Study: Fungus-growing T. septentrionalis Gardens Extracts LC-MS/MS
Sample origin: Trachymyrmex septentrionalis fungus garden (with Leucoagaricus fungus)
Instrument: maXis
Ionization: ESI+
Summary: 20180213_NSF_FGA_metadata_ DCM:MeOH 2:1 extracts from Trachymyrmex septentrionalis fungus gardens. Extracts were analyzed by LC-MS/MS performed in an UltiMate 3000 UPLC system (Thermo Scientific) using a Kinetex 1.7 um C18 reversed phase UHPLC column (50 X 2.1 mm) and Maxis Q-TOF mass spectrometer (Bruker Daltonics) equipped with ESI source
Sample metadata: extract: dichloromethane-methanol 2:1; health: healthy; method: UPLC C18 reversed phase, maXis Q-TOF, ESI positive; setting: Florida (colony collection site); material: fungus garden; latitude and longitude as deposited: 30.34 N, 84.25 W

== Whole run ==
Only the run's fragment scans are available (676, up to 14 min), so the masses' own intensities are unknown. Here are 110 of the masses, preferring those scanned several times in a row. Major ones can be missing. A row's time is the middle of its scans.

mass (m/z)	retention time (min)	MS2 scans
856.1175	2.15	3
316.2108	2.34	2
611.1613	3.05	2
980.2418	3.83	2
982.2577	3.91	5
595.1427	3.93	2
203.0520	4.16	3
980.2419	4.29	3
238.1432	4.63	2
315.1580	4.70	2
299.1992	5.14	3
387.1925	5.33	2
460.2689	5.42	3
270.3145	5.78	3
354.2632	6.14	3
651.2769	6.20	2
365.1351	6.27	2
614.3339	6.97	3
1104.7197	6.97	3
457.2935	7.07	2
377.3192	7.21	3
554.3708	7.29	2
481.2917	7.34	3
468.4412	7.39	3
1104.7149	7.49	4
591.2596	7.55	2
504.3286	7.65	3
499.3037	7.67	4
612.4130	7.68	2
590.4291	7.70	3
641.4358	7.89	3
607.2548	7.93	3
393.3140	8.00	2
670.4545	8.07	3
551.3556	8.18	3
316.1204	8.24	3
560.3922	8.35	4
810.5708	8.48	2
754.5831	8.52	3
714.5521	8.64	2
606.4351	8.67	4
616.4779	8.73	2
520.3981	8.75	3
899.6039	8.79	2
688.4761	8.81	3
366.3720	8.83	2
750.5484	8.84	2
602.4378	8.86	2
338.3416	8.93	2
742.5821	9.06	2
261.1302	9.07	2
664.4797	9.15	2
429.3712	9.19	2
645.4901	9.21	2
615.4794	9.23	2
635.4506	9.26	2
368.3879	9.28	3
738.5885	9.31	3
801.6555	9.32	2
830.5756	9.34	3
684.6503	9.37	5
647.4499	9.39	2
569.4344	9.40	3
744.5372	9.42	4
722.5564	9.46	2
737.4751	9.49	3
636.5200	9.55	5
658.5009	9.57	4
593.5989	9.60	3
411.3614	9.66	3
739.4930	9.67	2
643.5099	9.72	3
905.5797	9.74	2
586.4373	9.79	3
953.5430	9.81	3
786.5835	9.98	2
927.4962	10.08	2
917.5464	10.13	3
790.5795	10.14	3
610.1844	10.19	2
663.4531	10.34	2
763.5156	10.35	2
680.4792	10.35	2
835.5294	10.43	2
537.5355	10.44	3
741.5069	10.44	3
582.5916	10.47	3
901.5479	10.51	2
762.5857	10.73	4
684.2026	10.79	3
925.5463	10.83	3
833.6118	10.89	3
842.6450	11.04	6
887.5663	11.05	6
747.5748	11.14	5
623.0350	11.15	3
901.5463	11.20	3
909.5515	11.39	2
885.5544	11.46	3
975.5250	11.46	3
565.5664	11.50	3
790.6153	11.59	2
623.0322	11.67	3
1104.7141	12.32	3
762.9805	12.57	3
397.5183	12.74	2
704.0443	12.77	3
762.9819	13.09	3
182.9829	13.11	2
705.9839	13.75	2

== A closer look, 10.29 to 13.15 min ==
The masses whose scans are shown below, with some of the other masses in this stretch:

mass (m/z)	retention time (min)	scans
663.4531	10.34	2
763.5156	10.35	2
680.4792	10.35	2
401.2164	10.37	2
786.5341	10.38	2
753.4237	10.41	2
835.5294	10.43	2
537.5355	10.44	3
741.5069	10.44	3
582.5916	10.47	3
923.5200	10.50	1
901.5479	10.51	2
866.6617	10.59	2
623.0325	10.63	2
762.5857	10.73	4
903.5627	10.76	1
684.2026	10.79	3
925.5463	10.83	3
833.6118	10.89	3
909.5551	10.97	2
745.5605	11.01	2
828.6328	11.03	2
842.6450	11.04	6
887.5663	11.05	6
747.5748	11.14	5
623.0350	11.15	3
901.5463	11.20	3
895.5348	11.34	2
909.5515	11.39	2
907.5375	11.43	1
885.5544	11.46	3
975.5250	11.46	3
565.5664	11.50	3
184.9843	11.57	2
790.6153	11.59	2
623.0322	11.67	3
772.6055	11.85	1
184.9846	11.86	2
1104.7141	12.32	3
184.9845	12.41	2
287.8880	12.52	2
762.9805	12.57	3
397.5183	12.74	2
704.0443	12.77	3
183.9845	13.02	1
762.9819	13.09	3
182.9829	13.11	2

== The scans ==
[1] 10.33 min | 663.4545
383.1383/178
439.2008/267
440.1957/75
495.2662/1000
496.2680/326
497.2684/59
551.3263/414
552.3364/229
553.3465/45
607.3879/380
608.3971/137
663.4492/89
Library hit: Tris(2,4-di-tert-butylphenyl)phosphate; C42H63O4P; [M+H]+; CC(C)(C)c1ccc(OP(=O)(Oc2ccc(C(C)(C)C)cc2C(C)(C)C)Oc2ccc(C(C)(C)C)cc2C(C)(C)C)c(C(C)(C)C)c1. Class: Organic acids and derivatives / Organic phosphoric acids and derivatives.
Annotated peaks: m/z 663.4492 precursor | m/z 608.3971 C38H57O4P+• | m/z 607.3879 C38H56O4P+ (C4H8 lost) | m/z 552.3364 C34H49O4P+• | m/z 551.3263 C34H48O4P+ | m/z 495.2662 C30H40O4P+ | m/z 439.2008 C26H32O4P+ | m/z 383.1383 C22H24O4P+

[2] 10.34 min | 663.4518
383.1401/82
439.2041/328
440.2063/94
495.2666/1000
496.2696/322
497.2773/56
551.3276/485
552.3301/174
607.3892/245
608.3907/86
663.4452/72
[M+H]+, C42H63O4P, CC(C)(C)c1ccc(OP(=O)(Oc2ccc(C(C)(C)C)cc2C(C)(C)C)Oc2ccc(C(C)(C)C)cc2C(C)(C)C)c(C(C)(C)C)c1, Tris(2,4-di-tert-butylphenyl)phosphate [level 2] Stereochemistry is not determined. Belongs to Organic acids and derivatives > Organic phosphoric acids and derivatives.
Annotated peaks: m/z 607.3892 C38H56O4P+ (C4H8 lost) | m/z 551.3276 C34H48O4P+ | m/z 495.2666 C30H40O4P+ | m/z 439.2041 C26H32O4P+ | m/z 383.1401 C22H24O4P+

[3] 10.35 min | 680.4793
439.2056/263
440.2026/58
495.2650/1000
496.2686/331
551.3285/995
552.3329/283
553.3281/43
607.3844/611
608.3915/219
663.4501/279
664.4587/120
Comes out with scan 1, and the two masses fit one molecule, C42H63O4P, as [M+H]+ there and [M+NH4]+ here. So this ion is probably C42H67NO4P+.
Annotated peaks: m/z 664.4587 C42H65O4P+• | m/z 663.4501 C42H64O4P+ (NH3 lost) | m/z 608.3915 C37H55NO4P+ (C5H12 lost) | m/z 551.3285 C34H48O4P+ | m/z 495.2650 C30H40O4P+ | m/z 439.2056 C26H32O4P+

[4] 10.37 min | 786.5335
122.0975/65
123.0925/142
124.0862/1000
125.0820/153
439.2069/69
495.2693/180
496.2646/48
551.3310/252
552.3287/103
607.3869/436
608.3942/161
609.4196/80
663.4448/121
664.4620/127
Low-mass fragments fit 123.0925 C7H11N2+, 122.0975 C8H12N+.

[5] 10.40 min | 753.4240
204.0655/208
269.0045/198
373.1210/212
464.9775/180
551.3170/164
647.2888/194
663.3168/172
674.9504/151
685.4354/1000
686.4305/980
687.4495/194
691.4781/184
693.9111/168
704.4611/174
No confident match or formula.

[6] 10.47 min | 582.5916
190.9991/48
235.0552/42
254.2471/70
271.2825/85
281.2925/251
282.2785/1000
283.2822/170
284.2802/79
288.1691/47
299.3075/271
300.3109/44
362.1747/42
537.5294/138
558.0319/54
[M+NH4]+ of C36H72N2O2; a weak lead is N-[2-(hexadecanoylamino)ethyl]octadecanamide, CCCCCCCCCCCCCCCCCC(=O)NCCNC(=O)CCCCCCCCCCCCCCC or something close to it. A better scan would help confirm this. (p = 0.67).
Annotated peaks: m/z 299.3075 C18H39N2O+ | m/z 282.2785 C18H36NO+ | m/z 254.2471 C16H32NO+

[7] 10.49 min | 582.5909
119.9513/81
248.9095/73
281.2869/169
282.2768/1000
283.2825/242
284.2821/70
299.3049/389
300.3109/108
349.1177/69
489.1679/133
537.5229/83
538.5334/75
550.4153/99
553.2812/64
Best ion formula, uncertain: C36H76N3O2+. A better scan would help confirm this.

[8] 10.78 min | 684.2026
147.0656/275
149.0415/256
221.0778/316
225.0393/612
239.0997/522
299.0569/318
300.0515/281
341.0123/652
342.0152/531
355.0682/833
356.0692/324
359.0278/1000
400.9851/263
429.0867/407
Likely siloxane background ion. A better scan would help confirm this. (p = 0.93)

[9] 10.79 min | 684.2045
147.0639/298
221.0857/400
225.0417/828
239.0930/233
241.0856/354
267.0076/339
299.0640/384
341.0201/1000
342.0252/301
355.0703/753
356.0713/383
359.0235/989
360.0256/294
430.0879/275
Likely siloxane background ion. A better scan would help confirm this. (p = 0.93)

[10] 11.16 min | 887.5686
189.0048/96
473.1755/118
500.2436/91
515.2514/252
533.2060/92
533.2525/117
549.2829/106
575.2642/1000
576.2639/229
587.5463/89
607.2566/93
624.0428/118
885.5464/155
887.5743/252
Best ion formula, uncertain: C55H75N4O6+. (p = 0.61). Likely class: Tetrapyrroles and derivatives.
Annotated peaks: m/z 887.5743 precursor | m/z 607.2566 C35H35N4O6+ | m/z 576.2639 C36H36N2O5+• | m/z 575.2642 C35H35N4O4+ | m/z 533.2060 C33H29N2O5+ | m/z 515.2514 C31H35N2O5+ | m/z 500.2436 C31H34NO5+

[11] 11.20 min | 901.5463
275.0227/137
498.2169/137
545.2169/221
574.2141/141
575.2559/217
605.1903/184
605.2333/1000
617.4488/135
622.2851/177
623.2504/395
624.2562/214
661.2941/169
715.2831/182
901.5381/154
Best ion formula, uncertain: C55H73N4O7+. (p = 0.58). Likely class: Tetrapyrroles and derivatives.
Annotated peaks: m/z 901.5381 precursor | m/z 661.2941 C40H41N2O7+ | m/z 624.2562 C35H36N4O7+• | m/z 623.2504 C35H35N4O7+ | m/z 622.2851 C38H40NO7+ | m/z 605.2333 C36H33N2O7+ | m/z 575.2559 C36H35N2O5+ | m/z 574.2141 C35H30N2O6+• | m/z 545.2169 C33H29N4O4+ | m/z 498.2169 C33H28N3O2+
Structure candidates for C55H72N4O7 [M+H]+, most likely first: C=Cc1c(C)c2cc3nc(c4c5[nH]c(cc6nc(cc1[nH]2)C(C=O)=C6CC)c(C)c5C(=O)C4(O)C(=O)OC)C(CCC(=O)OCC=C(C)CCCC(C)CCCC(C)CCCC(C)C)C3C 14% | C=CC1=C(C)C2=NC1=CC1=NC(=C(CC)C1=CO)C=c1[nH]c3c(c1C)C(=O)C(O)(C(=O)OC)C=3C1=NC(=C2)C(C)C1CCC(=O)OCC=C(C)CCCC(C)CCCC(C)CCCC(C)C 4% | not listed 82%

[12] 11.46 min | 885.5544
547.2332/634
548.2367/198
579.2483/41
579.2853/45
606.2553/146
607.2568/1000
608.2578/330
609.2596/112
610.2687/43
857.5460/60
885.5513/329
Likely formula C55H72N4O6 ([M+H]+, ion C55H73N4O6+). (p = 0.87). Likely class: Tetrapyrroles and derivatives.
Annotated peaks: m/z 885.5513 precursor | m/z 607.2568 C35H35N4O6+ | m/z 579.2483 C35H35N2O6+ | m/z 547.2332 C33H31N4O4+

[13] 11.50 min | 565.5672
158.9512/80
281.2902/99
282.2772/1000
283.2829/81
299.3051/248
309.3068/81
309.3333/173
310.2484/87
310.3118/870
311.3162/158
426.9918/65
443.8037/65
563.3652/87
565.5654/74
[M+H]+ of C36H72N2O2; probably N-[2-(hexadecanoylamino)ethyl]octadecanamide, CCCCCCCCCCCCCCCCCC(=O)NCCNC(=O)CCCCCCCCCCCCCCC or a near isomer. (p = 0.74). Likely class: Fatty Acyls. A better scan would help confirm this.
Annotated peaks: m/z 565.5654 precursor | m/z 310.3118 C20H40NO+ | m/z 299.3051 C18H39N2O+ | m/z 282.2772 C18H36NO+

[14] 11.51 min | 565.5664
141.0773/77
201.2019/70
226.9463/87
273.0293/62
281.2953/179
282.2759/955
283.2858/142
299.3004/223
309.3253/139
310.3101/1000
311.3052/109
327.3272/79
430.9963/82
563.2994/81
[M+H]+ of C36H72N2O2; probably N-[2-(hexadecanoylamino)ethyl]octadecanamide, CCCCCCCCCCCCCCCCCC(=O)NCCNC(=O)CCCCCCCCCCCCCCC or a near isomer. (p = 0.74). Likely class: Fatty Acyls. A better scan would help confirm this.
Annotated peaks: m/z 327.3272 C21H43O2+ | m/z 311.3052 C19H39N2O+ | m/z 310.3101 C20H40NO+ | m/z 309.3253 C20H41N2+ | m/z 281.2953 C18H37N2+

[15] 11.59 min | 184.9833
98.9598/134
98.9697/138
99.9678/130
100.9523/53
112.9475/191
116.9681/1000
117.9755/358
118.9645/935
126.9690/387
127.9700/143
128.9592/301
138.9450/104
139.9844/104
Likely inorganic or metal-containing ion. (p = 0.80)

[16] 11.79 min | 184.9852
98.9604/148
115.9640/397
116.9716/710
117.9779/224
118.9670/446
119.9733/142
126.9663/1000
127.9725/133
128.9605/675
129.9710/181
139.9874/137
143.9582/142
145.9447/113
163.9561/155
Likely inorganic or metal-containing ion. (p = 0.80)

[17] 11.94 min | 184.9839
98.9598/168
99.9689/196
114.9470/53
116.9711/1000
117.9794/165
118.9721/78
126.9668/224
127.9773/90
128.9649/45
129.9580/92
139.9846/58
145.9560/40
Likely inorganic or metal-containing ion. (p = 0.80)

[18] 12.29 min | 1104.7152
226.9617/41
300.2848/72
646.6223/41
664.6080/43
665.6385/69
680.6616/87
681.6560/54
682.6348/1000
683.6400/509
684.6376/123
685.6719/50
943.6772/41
[M+H]+ of C54H106NO19P; a weak lead is MIPC-D (C24), CCCCCCCCCCCCCCCCCCCCCC(O)C(O)C(=O)NC(COP(=O)(O)OC1C(O)C(O)C(O)C(O)C1OC1OC(CO)C(O)C(O)C1O)C(O)C(O)CCCCCCCCCCCCCC or something close to it. (p = 0.51).
Annotated peaks: m/z 943.6772 C52H95O14+ | m/z 685.6719 C43H89O5+ | m/z 684.6376 C42H87NO3P+ | m/z 682.6348 C42H84NO5+ | m/z 646.6223 C39H85NO3P+
Structure candidates for C54H106NO19P [M+H]+, most likely first: MIPC-D (C24), CCCCCCCCCCCCCCCCCCCCCC(O)C(O)C(=O)NC(COP(=O)(O)OC1C(O)C(O)C(O)C(O)C1OC1OC(CO)C(O)C(O)C1O)C(O)C(O)CCCCCCCCCCCCCC 10% | not listed 90%

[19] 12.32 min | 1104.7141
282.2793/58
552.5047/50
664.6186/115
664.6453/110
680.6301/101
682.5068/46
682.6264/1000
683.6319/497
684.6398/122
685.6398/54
[M+H]+ of C54H106NO19P; a weak lead is MIPC-D (C24), CCCCCCCCCCCCCCCCCCCCCC(O)C(O)C(=O)NC(COP(=O)(O)OC1C(O)C(O)C(O)C(O)C1OC1OC(CO)C(O)C(O)C1O)C(O)C(O)CCCCCCCCCCCCCC or something close to it. A better scan would help confirm this. (p = 0.51).
Annotated peaks: m/z 685.6398 C42H85O6+ | m/z 684.6398 C42H87NO3P+ | m/z 682.6264 C42H85NO3P+ | m/z 282.2793 C18H36NO+
Structure candidates for C54H106NO19P [M+H]+, most likely first: MIPC-D (C24), CCCCCCCCCCCCCCCCCCCCCC(O)C(O)C(=O)NC(COP(=O)(O)OC1C(O)C(O)C(O)C(O)C1OC1OC(CO)C(O)C(O)C1O)C(O)C(O)CCCCCCCCCCCCCC 17% | not listed 83%

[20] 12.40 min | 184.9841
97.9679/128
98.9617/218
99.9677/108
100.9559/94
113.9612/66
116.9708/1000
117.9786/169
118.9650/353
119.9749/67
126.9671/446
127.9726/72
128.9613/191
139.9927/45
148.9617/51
Likely inorganic or metal-containing ion. (p = 0.80)

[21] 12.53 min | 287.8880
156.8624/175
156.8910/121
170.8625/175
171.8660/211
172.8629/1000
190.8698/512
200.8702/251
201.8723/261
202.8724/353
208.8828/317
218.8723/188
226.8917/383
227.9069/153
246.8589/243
Best ion formula, uncertain: C4H5Cl2KNO5S+. A better scan would help confirm this.

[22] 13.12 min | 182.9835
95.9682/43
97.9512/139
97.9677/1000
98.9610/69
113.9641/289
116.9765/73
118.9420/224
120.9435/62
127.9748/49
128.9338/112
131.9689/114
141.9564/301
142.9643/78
Likely inorganic or metal-containing ion. (p = 0.80)

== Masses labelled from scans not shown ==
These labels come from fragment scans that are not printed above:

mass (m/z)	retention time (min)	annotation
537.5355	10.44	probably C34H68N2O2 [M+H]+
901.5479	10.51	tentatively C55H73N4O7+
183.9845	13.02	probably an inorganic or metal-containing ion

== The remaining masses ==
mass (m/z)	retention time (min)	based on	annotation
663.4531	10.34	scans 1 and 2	putatively Tris(2,4-di-tert-butylphenyl)phosphate, C42H63O4P [M+H]+, usually a lab contaminant
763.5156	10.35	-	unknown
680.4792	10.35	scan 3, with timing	probably [M+NH4]+ of the molecule that gives 663.4531 (putatively Tris(2,4-di-tert-butylphenyl)phosphate), usually a lab contaminant
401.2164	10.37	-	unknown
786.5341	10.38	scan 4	unknown
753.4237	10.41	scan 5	unknown
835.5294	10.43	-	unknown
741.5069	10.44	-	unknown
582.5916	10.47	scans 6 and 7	tentatively N-[2-(hexadecanoylamino)ethyl]octadecanamide or an isomer, C36H72N2O2 [M+NH4]+, usually a lab contaminant
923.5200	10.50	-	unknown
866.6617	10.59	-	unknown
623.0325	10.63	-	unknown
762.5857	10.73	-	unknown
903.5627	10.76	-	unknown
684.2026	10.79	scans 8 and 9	probably a siloxane background ion
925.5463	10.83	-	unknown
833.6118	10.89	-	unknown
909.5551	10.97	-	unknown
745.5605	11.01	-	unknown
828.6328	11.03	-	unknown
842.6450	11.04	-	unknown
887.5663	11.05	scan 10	tentatively C55H75N4O6+
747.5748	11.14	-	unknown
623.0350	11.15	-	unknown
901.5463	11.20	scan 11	tentatively C55H73N4O7+
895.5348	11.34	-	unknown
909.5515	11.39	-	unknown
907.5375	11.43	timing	probably [M+Na]+ of the molecule that gives 885.5544 (C55H72N4O6)
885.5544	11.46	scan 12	probably C55H72N4O6 [M+H]+
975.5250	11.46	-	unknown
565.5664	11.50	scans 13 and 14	likely N-[2-(hexadecanoylamino)ethyl]octadecanamide or an isomer, C36H72N2O2 [M+H]+, usually a lab contaminant
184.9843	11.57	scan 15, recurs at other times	probably an inorganic or metal-containing ion (perhaps background, or a peak's tail)
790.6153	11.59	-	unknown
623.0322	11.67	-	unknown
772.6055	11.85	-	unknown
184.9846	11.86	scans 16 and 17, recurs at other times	probably an inorganic or metal-containing ion (perhaps background, or a peak's tail)
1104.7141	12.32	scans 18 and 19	tentatively MIPC-D (C24) or an isomer, C54H106NO19P [M+H]+
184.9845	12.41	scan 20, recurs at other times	probably an inorganic or metal-containing ion (perhaps background, or a peak's tail)
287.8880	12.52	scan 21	tentatively C4H5Cl2KNO5S+
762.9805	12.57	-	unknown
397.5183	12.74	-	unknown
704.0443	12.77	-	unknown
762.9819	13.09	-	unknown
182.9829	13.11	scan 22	probably an inorganic or metal-containing ion

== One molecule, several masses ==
- At 10.34 min, 2 masses probably come from one molecule, putatively Tris(2,4-di-tert-butylphenyl)phosphate (C42H63O4P), usually a lab contaminant: 663.4531 [M+H]+ and 680.4792 [M+NH4]+.
- At 11.46 min, 2 masses probably come from one molecule, C55H72N4O6: 885.5544 [M+H]+ and 907.5375 [M+Na]+.